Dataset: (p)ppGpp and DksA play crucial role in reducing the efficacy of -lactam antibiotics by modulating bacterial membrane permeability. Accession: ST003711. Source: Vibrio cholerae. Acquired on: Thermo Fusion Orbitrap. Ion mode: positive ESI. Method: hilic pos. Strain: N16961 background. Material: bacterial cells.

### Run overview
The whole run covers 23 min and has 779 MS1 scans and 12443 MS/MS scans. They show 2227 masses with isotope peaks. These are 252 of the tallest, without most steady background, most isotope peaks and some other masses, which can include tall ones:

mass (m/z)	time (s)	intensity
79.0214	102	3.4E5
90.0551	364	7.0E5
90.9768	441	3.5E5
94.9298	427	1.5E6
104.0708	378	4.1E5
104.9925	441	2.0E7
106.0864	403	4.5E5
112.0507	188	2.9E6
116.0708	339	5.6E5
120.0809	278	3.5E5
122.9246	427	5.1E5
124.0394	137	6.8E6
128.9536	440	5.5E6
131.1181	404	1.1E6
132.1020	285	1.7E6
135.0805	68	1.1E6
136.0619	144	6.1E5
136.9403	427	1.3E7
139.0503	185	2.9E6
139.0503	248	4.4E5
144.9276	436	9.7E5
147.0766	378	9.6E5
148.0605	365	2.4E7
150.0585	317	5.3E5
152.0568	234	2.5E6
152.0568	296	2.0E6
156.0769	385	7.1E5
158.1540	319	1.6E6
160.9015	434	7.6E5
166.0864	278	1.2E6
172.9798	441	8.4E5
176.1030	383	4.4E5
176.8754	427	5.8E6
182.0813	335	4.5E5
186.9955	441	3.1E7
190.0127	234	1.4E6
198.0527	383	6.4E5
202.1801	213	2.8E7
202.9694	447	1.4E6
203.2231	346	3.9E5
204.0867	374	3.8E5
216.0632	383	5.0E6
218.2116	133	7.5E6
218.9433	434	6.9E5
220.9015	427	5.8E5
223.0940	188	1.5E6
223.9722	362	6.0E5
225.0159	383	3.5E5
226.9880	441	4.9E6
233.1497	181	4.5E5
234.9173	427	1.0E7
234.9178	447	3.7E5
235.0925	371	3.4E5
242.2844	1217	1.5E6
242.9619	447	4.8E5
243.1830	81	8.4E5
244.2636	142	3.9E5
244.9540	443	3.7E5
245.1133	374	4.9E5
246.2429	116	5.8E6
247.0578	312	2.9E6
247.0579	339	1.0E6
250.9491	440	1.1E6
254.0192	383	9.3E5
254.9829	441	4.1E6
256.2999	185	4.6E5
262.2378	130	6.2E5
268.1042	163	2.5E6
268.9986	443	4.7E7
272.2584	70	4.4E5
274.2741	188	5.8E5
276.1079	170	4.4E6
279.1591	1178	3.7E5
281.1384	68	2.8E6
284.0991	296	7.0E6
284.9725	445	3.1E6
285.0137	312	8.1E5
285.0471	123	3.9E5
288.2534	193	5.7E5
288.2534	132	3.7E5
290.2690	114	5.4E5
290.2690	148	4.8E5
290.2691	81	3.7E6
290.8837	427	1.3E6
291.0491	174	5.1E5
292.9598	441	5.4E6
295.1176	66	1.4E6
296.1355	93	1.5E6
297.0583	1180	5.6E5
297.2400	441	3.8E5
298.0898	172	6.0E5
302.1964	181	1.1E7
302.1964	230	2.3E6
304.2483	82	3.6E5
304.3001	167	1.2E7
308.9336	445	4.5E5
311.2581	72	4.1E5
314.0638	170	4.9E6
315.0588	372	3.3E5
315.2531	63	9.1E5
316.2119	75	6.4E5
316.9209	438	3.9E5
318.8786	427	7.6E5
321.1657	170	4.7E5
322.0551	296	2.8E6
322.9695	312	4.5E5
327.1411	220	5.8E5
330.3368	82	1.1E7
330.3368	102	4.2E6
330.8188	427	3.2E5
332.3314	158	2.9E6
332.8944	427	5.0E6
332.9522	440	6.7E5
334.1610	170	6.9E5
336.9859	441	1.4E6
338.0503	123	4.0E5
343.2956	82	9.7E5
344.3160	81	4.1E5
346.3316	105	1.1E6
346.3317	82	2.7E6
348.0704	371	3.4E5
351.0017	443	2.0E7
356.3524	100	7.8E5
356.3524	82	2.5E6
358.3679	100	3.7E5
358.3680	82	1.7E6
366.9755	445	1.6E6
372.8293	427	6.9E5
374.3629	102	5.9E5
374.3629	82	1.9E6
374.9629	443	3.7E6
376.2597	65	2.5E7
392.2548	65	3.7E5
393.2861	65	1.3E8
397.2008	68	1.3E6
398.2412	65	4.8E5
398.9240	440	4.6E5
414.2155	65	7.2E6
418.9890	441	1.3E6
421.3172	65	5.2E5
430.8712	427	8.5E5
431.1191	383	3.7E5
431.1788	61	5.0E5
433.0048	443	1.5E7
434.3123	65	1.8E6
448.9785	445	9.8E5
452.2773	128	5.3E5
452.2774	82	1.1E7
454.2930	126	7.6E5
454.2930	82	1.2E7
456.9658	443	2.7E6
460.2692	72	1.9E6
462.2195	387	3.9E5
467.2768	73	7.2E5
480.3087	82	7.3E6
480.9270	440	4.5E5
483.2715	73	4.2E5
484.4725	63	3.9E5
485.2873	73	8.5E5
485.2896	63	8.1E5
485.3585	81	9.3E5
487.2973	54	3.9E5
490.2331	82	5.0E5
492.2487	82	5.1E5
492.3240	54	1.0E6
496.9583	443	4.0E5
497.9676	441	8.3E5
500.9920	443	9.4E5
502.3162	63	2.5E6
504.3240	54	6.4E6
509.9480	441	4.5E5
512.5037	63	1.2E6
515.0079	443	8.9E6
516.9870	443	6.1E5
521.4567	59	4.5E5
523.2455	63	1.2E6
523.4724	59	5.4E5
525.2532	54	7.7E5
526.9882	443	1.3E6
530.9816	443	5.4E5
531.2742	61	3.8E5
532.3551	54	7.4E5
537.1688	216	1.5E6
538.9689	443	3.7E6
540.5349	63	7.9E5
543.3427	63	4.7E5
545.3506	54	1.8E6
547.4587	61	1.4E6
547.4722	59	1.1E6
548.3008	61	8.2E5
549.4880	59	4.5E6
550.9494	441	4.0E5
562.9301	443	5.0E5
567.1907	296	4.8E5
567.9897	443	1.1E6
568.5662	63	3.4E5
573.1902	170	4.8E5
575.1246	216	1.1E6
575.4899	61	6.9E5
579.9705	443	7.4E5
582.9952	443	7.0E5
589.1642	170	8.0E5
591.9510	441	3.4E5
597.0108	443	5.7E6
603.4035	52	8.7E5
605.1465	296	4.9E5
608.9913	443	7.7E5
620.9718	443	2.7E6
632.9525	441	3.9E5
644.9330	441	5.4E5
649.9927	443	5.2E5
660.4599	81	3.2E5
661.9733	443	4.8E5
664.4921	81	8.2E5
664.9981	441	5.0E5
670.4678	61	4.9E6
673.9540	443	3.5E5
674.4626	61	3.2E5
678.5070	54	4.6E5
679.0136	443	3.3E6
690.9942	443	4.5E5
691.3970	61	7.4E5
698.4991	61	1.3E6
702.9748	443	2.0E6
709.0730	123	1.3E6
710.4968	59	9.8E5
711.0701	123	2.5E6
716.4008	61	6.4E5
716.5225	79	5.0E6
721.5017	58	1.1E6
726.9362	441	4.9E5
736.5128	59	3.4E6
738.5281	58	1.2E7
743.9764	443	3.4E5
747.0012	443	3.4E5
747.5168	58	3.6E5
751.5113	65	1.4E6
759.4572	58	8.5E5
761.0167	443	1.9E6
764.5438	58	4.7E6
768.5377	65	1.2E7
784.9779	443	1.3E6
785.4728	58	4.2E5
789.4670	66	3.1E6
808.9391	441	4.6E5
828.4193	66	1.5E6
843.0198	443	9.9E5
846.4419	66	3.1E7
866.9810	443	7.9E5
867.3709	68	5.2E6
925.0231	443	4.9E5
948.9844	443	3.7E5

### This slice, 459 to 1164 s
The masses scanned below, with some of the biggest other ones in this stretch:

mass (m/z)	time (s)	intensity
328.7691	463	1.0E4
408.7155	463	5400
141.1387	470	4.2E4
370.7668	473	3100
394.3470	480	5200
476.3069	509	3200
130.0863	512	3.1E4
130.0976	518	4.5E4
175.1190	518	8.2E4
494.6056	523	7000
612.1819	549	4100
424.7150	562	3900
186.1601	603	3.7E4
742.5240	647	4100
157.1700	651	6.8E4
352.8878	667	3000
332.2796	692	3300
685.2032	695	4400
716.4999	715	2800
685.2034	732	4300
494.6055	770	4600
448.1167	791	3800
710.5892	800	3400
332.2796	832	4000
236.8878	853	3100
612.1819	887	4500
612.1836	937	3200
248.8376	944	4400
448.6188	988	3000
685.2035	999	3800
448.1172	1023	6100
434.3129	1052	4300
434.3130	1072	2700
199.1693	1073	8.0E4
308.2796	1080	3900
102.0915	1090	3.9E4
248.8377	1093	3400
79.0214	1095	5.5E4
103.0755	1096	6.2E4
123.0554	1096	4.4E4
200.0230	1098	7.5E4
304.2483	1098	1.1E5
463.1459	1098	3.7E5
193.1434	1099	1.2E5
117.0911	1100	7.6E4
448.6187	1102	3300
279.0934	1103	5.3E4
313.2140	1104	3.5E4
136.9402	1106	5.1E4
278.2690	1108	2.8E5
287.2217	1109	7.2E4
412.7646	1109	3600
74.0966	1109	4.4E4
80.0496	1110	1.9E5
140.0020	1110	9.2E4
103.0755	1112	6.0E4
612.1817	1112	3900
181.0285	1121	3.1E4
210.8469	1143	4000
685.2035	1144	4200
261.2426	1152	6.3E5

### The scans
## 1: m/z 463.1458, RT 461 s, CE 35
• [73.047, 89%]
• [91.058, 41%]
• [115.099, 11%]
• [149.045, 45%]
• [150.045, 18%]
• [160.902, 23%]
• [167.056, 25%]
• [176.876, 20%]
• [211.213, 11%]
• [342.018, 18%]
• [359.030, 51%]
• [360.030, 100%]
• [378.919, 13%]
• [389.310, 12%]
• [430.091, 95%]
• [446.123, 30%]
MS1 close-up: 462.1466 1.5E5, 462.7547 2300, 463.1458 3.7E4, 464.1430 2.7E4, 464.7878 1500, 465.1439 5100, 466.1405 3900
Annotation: Likely siloxane background ion. Confidence 0.95.

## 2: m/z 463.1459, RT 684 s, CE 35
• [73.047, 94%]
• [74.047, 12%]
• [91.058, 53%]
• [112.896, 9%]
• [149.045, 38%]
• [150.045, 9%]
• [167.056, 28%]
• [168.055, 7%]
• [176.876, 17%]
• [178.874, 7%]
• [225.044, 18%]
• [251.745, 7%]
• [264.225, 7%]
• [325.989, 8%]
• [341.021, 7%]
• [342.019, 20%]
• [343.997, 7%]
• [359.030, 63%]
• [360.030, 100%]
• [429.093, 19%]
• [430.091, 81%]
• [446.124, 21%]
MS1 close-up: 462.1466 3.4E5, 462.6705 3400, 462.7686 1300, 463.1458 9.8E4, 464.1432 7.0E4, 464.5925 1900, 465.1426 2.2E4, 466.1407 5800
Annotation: Likely siloxane background ion. Confidence 0.95.

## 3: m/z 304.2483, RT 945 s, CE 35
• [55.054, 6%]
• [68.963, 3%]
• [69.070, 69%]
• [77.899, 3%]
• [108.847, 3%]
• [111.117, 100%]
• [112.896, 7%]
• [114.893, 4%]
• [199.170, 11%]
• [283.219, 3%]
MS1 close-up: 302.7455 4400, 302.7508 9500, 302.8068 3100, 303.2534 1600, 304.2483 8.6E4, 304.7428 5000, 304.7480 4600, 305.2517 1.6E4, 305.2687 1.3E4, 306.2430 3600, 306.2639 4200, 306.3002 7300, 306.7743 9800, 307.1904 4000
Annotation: 2,2,4-Trimethyl-1,3-pentadienol diisobutyrate, CC(C)C(=O)OCC(C)(C)C(OC(=O)C(C)C)C(C)C; C16H30O4, [M+NH4]+. No standard was run. Confidence 0.91. Class: Carboxylic acids and derivatives.
Ranked candidates for C16H30O4 [M+NH4]+: 91% 2,2,4-Trimethyl-1,3-pentadienol diisobutyrate, CC(C)C(=O)OCC(C)(C)C(OC(=O)C(C)C)C(C)C | 9% other
Assigned peaks: 55.054 C4H7+ | 69.070 C5H9+ | 111.117 C8H15+ (loss of C8H19NO4) | 199.170 C12H23O2+ (loss of C4H11NO2)

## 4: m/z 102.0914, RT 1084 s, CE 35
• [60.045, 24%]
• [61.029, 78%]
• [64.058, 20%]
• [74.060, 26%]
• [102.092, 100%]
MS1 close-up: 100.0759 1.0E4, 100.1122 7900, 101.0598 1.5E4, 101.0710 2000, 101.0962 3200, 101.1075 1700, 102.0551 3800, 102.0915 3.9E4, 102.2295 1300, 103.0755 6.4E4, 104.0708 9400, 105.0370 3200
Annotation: The ion is C5H12NO+.

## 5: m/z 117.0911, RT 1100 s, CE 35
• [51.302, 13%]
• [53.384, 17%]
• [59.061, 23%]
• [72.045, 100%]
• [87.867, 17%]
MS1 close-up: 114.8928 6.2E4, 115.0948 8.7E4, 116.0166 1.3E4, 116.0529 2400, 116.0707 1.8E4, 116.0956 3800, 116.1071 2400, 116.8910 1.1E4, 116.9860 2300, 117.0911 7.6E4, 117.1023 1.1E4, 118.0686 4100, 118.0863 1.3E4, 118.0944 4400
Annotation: C6H13O2+; most likely C6H12O2 as [M+H]+. No structure assigned. Much of the strong signal is not assigned to this ion.

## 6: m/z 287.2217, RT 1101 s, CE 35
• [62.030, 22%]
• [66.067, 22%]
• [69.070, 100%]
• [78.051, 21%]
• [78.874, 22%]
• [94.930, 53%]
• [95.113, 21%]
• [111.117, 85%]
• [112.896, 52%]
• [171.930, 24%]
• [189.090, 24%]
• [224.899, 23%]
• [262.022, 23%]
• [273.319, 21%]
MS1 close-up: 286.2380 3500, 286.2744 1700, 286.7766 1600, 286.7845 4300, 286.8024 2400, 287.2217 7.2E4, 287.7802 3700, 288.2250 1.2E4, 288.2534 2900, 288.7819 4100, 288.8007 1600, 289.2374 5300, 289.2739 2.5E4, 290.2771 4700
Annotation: The ion is C16H31O4+. A better scan would help confirm this. Much of the strong signal is not assigned to this ion.

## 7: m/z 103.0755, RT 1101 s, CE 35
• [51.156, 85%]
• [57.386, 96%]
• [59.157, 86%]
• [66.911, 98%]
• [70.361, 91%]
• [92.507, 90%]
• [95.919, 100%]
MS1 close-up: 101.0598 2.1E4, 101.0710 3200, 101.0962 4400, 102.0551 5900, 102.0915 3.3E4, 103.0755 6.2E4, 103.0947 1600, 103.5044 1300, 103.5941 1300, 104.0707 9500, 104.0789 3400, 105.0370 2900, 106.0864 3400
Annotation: The ion is C5H11O2+. A better scan would help confirm this. Much of the strong signal is not assigned to this ion.

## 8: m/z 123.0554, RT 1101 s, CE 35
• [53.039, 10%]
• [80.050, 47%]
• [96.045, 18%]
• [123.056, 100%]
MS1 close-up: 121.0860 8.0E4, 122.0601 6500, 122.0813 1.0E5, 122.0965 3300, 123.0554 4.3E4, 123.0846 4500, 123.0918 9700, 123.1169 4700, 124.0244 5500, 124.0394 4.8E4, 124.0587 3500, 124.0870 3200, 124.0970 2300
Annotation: [M+H]+ of C6H6N2O; a weak lead is Nicotinamide, NC(=O)c1cccnc1 or something close to it. Confidence 0.62. Class: Pyridines and derivatives.
Ranked candidates for C6H6N2O [M+H]+: 47% Nicotinamide, NC(=O)c1cccnc1 | 4% Isonicotinamide, NC(=O)c1ccncc1 | 49% other
Assigned peaks: 53.039 C4H5+ (loss of C2H2N2O) | 80.050 C5H6N+ (loss of HNCO) | 96.045 C5H6NO+ (loss of HCN) | 123.056 C6H7N2O+ precursor

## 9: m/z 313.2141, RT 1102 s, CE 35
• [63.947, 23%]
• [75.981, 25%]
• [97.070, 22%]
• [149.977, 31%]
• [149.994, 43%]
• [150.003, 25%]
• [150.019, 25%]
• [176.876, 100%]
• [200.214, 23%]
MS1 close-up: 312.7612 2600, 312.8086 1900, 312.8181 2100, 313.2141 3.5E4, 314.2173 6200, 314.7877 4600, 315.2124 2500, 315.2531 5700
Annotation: The ion is C16H34KO3+. Another ion of the same compound would help confirm this. Much of the strong signal is not assigned to this ion.

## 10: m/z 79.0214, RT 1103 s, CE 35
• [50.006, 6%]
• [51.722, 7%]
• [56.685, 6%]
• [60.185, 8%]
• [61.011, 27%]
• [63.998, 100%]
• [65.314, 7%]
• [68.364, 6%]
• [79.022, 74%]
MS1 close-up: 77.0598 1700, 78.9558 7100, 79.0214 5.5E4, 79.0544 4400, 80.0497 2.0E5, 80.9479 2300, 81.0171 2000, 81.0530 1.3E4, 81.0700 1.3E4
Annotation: [M+H]+ of C2H6OS; a weak lead is Dimethyl sulfoxide, C[S+](C)[O-] or something close to it. Confidence 0.53.
Ranked candidates for C2H6OS [M+H]+: 48% Dimethyl sulfoxide, C[S+](C)[O-] | 12% 2-Mercaptoethanol, OCCS | 6% 1-sulfanylethanol, CC(O)S | 34% other
Assigned peaks: 61.011 C2H5S+ (loss of H2O) | 79.022 C2H7OS+ precursor

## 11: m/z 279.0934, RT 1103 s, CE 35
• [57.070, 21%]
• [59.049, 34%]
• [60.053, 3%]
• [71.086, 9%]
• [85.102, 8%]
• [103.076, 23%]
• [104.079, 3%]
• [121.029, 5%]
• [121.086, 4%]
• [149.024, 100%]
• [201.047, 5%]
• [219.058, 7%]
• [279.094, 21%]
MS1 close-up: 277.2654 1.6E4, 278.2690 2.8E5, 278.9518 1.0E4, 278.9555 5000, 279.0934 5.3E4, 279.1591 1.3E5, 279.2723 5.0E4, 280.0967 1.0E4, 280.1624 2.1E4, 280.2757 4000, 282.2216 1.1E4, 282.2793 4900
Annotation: Tentative composition C18H16OP+. Much of the strong signal is not assigned to this ion. The spectrum may be mixed.

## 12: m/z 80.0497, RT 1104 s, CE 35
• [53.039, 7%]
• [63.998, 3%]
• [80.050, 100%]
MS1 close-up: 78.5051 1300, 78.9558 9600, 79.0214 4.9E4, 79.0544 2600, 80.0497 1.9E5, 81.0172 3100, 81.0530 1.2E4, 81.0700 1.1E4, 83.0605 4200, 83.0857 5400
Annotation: The ion is C5H6N+. May be an in-source fragment. Confidence 0.99.
Assigned peaks: 53.039 C4H5+ (loss of HCN) | 80.050 C5H6N+ precursor

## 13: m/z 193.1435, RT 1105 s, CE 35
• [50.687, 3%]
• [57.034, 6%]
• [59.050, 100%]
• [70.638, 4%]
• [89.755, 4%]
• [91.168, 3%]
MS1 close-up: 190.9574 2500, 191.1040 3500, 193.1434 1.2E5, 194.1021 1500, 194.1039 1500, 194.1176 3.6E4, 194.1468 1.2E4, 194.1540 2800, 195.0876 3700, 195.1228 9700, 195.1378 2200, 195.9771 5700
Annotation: C9H21O4+; most likely C9H20O4 as [M+H]+. No structure assigned. Confidence 0.97. Class: Organooxygen compounds.
Ranked candidates for C9H20O4 [M+H]+: 19% 2-[2-(2-hydroxypropoxy)propoxy]propan-1-ol, CC(O)COC(C)COC(C)CO | 10% 1-[2-(2-hydroxypropoxy)propoxy]propan-2-ol, CC(O)COCC(C)OCC(C)O | 7% 3-[3-(3-hydroxypropoxy)propoxy]propan-1-ol, OCCCOCCCOCCCO | 64% other
Assigned peaks: 57.034 C3H5O+ | 59.050 C3H7O+ (loss of C6H14O3)

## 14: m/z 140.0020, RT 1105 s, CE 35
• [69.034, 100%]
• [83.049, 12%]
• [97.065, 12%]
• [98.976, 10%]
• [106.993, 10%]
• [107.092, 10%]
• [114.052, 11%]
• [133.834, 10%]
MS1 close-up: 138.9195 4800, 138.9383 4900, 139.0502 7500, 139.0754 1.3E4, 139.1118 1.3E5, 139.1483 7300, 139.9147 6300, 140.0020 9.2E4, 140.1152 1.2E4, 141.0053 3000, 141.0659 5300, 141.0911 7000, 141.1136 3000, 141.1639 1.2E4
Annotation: No confident match or formula.

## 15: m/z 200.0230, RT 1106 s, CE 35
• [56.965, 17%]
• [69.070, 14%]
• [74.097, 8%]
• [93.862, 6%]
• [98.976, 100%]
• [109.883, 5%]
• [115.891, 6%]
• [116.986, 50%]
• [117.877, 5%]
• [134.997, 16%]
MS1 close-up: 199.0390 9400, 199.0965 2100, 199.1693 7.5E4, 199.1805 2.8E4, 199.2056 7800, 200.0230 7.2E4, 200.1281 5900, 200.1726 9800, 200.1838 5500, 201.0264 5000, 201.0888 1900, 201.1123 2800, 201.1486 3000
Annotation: Likely inorganic or metal-containing ion. Confidence 0.80.

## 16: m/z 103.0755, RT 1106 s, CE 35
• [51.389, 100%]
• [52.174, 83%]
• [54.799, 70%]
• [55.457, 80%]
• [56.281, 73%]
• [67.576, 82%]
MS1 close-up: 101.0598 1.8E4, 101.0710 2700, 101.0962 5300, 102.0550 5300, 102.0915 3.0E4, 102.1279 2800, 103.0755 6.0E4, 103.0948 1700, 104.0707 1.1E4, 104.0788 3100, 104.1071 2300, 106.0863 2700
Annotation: Tentative composition C5H11O2+. A better scan would help confirm this. Much of the strong signal is not assigned to this ion.

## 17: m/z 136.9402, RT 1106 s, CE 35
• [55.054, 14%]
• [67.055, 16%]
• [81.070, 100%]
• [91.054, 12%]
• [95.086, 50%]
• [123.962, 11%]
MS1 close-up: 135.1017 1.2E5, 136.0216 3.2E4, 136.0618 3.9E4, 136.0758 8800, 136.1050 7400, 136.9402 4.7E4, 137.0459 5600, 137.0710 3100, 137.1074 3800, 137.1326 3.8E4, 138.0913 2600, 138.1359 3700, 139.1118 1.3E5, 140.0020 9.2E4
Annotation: Not annotated. The spectrum may be mixed.

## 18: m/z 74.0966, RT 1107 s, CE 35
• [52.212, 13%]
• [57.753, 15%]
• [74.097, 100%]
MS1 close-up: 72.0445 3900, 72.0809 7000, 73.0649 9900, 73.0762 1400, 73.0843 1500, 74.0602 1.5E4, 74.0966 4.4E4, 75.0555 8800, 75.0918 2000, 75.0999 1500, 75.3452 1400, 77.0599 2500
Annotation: The ion is C4H12N+. A better scan would help confirm this.

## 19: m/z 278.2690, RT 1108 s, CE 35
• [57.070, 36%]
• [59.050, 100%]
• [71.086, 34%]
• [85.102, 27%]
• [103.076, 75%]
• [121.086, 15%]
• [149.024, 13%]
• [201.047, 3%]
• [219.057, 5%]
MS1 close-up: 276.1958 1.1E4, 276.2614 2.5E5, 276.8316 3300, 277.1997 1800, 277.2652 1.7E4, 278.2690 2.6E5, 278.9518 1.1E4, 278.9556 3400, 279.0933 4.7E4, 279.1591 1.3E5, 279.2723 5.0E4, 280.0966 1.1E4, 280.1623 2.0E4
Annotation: [M+NH4]+ of C15H32O3; a weak lead is 1-[2-(2-methoxyethoxy)ethoxy]decane, CCCCCCCCCCOCCOCCOC or something close to it. Confidence 0.52. Class: Organooxygen compounds.
Assigned peaks: 57.070 C4H9+ | 59.050 C3H7O+ | 71.086 C5H11+ | 85.102 C6H13+ | 103.076 C5H11O2+ | 121.086 C5H13O3+ (loss of C10H23N)

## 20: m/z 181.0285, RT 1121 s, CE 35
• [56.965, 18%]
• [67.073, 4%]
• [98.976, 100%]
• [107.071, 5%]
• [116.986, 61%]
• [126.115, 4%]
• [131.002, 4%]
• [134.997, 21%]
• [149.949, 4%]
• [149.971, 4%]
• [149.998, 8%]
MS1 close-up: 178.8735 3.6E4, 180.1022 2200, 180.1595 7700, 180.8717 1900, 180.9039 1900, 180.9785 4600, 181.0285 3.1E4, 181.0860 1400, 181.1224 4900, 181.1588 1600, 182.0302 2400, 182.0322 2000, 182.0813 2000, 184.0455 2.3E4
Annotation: Likely inorganic or metal-containing ion. Confidence 0.80.

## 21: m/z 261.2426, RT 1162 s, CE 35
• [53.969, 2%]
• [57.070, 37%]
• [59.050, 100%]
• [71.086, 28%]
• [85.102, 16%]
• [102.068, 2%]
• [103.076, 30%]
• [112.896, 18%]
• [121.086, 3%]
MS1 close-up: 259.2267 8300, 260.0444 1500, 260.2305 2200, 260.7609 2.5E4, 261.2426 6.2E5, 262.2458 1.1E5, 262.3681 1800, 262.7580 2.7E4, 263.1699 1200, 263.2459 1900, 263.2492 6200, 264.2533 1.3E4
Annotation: C15H33O3+; most likely C15H32O3 as [M+H]+. No structure assigned. Confidence 0.97. Class: Organooxygen compounds.
Ranked candidates for C15H32O3 [M+H]+: 45% 1-[2-(2-methoxyethoxy)ethoxy]decane, CCCCCCCCCCOCCOCCOC | 55% other
Assigned peaks: 57.070 C4H9+ | 59.050 C3H7O+ | 71.086 C5H11+ (loss of C10H22O3) | 85.102 C6H13+ (loss of C9H20O3) | 103.076 C5H11O2+ (loss of C10H22O)

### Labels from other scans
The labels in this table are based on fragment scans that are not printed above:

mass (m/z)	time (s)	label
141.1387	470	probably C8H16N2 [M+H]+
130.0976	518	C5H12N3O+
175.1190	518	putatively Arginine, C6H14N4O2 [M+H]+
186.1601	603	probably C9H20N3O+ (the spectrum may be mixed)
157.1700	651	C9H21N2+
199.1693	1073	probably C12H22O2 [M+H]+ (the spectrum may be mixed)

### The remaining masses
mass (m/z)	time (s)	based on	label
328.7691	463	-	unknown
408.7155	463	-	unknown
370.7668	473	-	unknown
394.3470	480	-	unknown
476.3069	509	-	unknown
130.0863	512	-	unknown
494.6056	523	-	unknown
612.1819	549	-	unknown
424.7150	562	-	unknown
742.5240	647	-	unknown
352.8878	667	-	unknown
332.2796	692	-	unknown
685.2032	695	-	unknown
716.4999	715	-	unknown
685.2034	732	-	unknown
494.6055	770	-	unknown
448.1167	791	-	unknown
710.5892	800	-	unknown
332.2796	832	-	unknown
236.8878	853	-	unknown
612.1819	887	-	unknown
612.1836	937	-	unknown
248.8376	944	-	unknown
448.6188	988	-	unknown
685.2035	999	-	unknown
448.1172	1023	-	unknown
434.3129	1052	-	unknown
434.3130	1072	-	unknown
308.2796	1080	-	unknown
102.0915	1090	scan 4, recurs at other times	probably C5H12NO+ (perhaps background, or a peak's tail)
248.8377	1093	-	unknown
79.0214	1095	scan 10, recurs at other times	tentatively Dimethyl sulfoxide or an isomer, C2H6OS [M+H]+, usually a lab contaminant (perhaps background, or a peak's tail)
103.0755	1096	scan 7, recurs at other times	probably C5H11O2+ (the spectrum may be mixed) (perhaps background, or a peak's tail)
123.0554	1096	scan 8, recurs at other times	tentatively Nicotinamide or an isomer, C6H6N2O [M+H]+ (perhaps background, or a peak's tail)
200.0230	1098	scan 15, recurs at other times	probably an inorganic or metal-containing ion (perhaps background, or a peak's tail)
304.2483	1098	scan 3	2,2,4-Trimethyl-1,3-pentadienol diisobutyrate, C16H30O4 [M+NH4]+, usually a lab contaminant
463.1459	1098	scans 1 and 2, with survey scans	probably an isotope peak of 462.1469
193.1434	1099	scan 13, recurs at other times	probably C9H20O4 [M+H]+ (perhaps background, or a peak's tail)
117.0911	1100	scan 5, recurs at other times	probably C6H12O2 [M+H]+ (the spectrum may be mixed) (perhaps background, or a peak's tail)
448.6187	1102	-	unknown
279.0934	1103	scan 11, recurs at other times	tentatively C18H16OP+ (the spectrum may be mixed) (perhaps background, or a peak's tail)
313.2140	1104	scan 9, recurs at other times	probably C16H34KO3+ (the spectrum may be mixed) (perhaps background, or a peak's tail)
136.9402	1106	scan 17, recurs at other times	unknown (perhaps background, or a peak's tail)
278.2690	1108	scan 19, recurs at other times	tentatively 1-[2-(2-methoxyethoxy)ethoxy]decane or an isomer, C15H32O3 [M+NH4]+, usually a lab contaminant (perhaps background, or a peak's tail)
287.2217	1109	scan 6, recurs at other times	probably C16H31O4+ (the spectrum may be mixed) (perhaps background, or a peak's tail)
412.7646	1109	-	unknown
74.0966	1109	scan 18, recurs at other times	probably C4H12N+ (perhaps background, or a peak's tail)
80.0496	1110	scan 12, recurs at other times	C5H6N+ (perhaps background, or a peak's tail)
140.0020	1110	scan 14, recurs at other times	unknown (perhaps background, or a peak's tail)
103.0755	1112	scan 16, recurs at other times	tentatively C5H11O2+ (the spectrum may be mixed) (perhaps background, or a peak's tail)
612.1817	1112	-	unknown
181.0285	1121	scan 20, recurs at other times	probably an inorganic or metal-containing ion (perhaps background, or a peak's tail)
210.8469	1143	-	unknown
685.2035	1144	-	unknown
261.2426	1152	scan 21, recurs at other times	probably C15H32O3 [M+H]+ (perhaps background, or a peak's tail)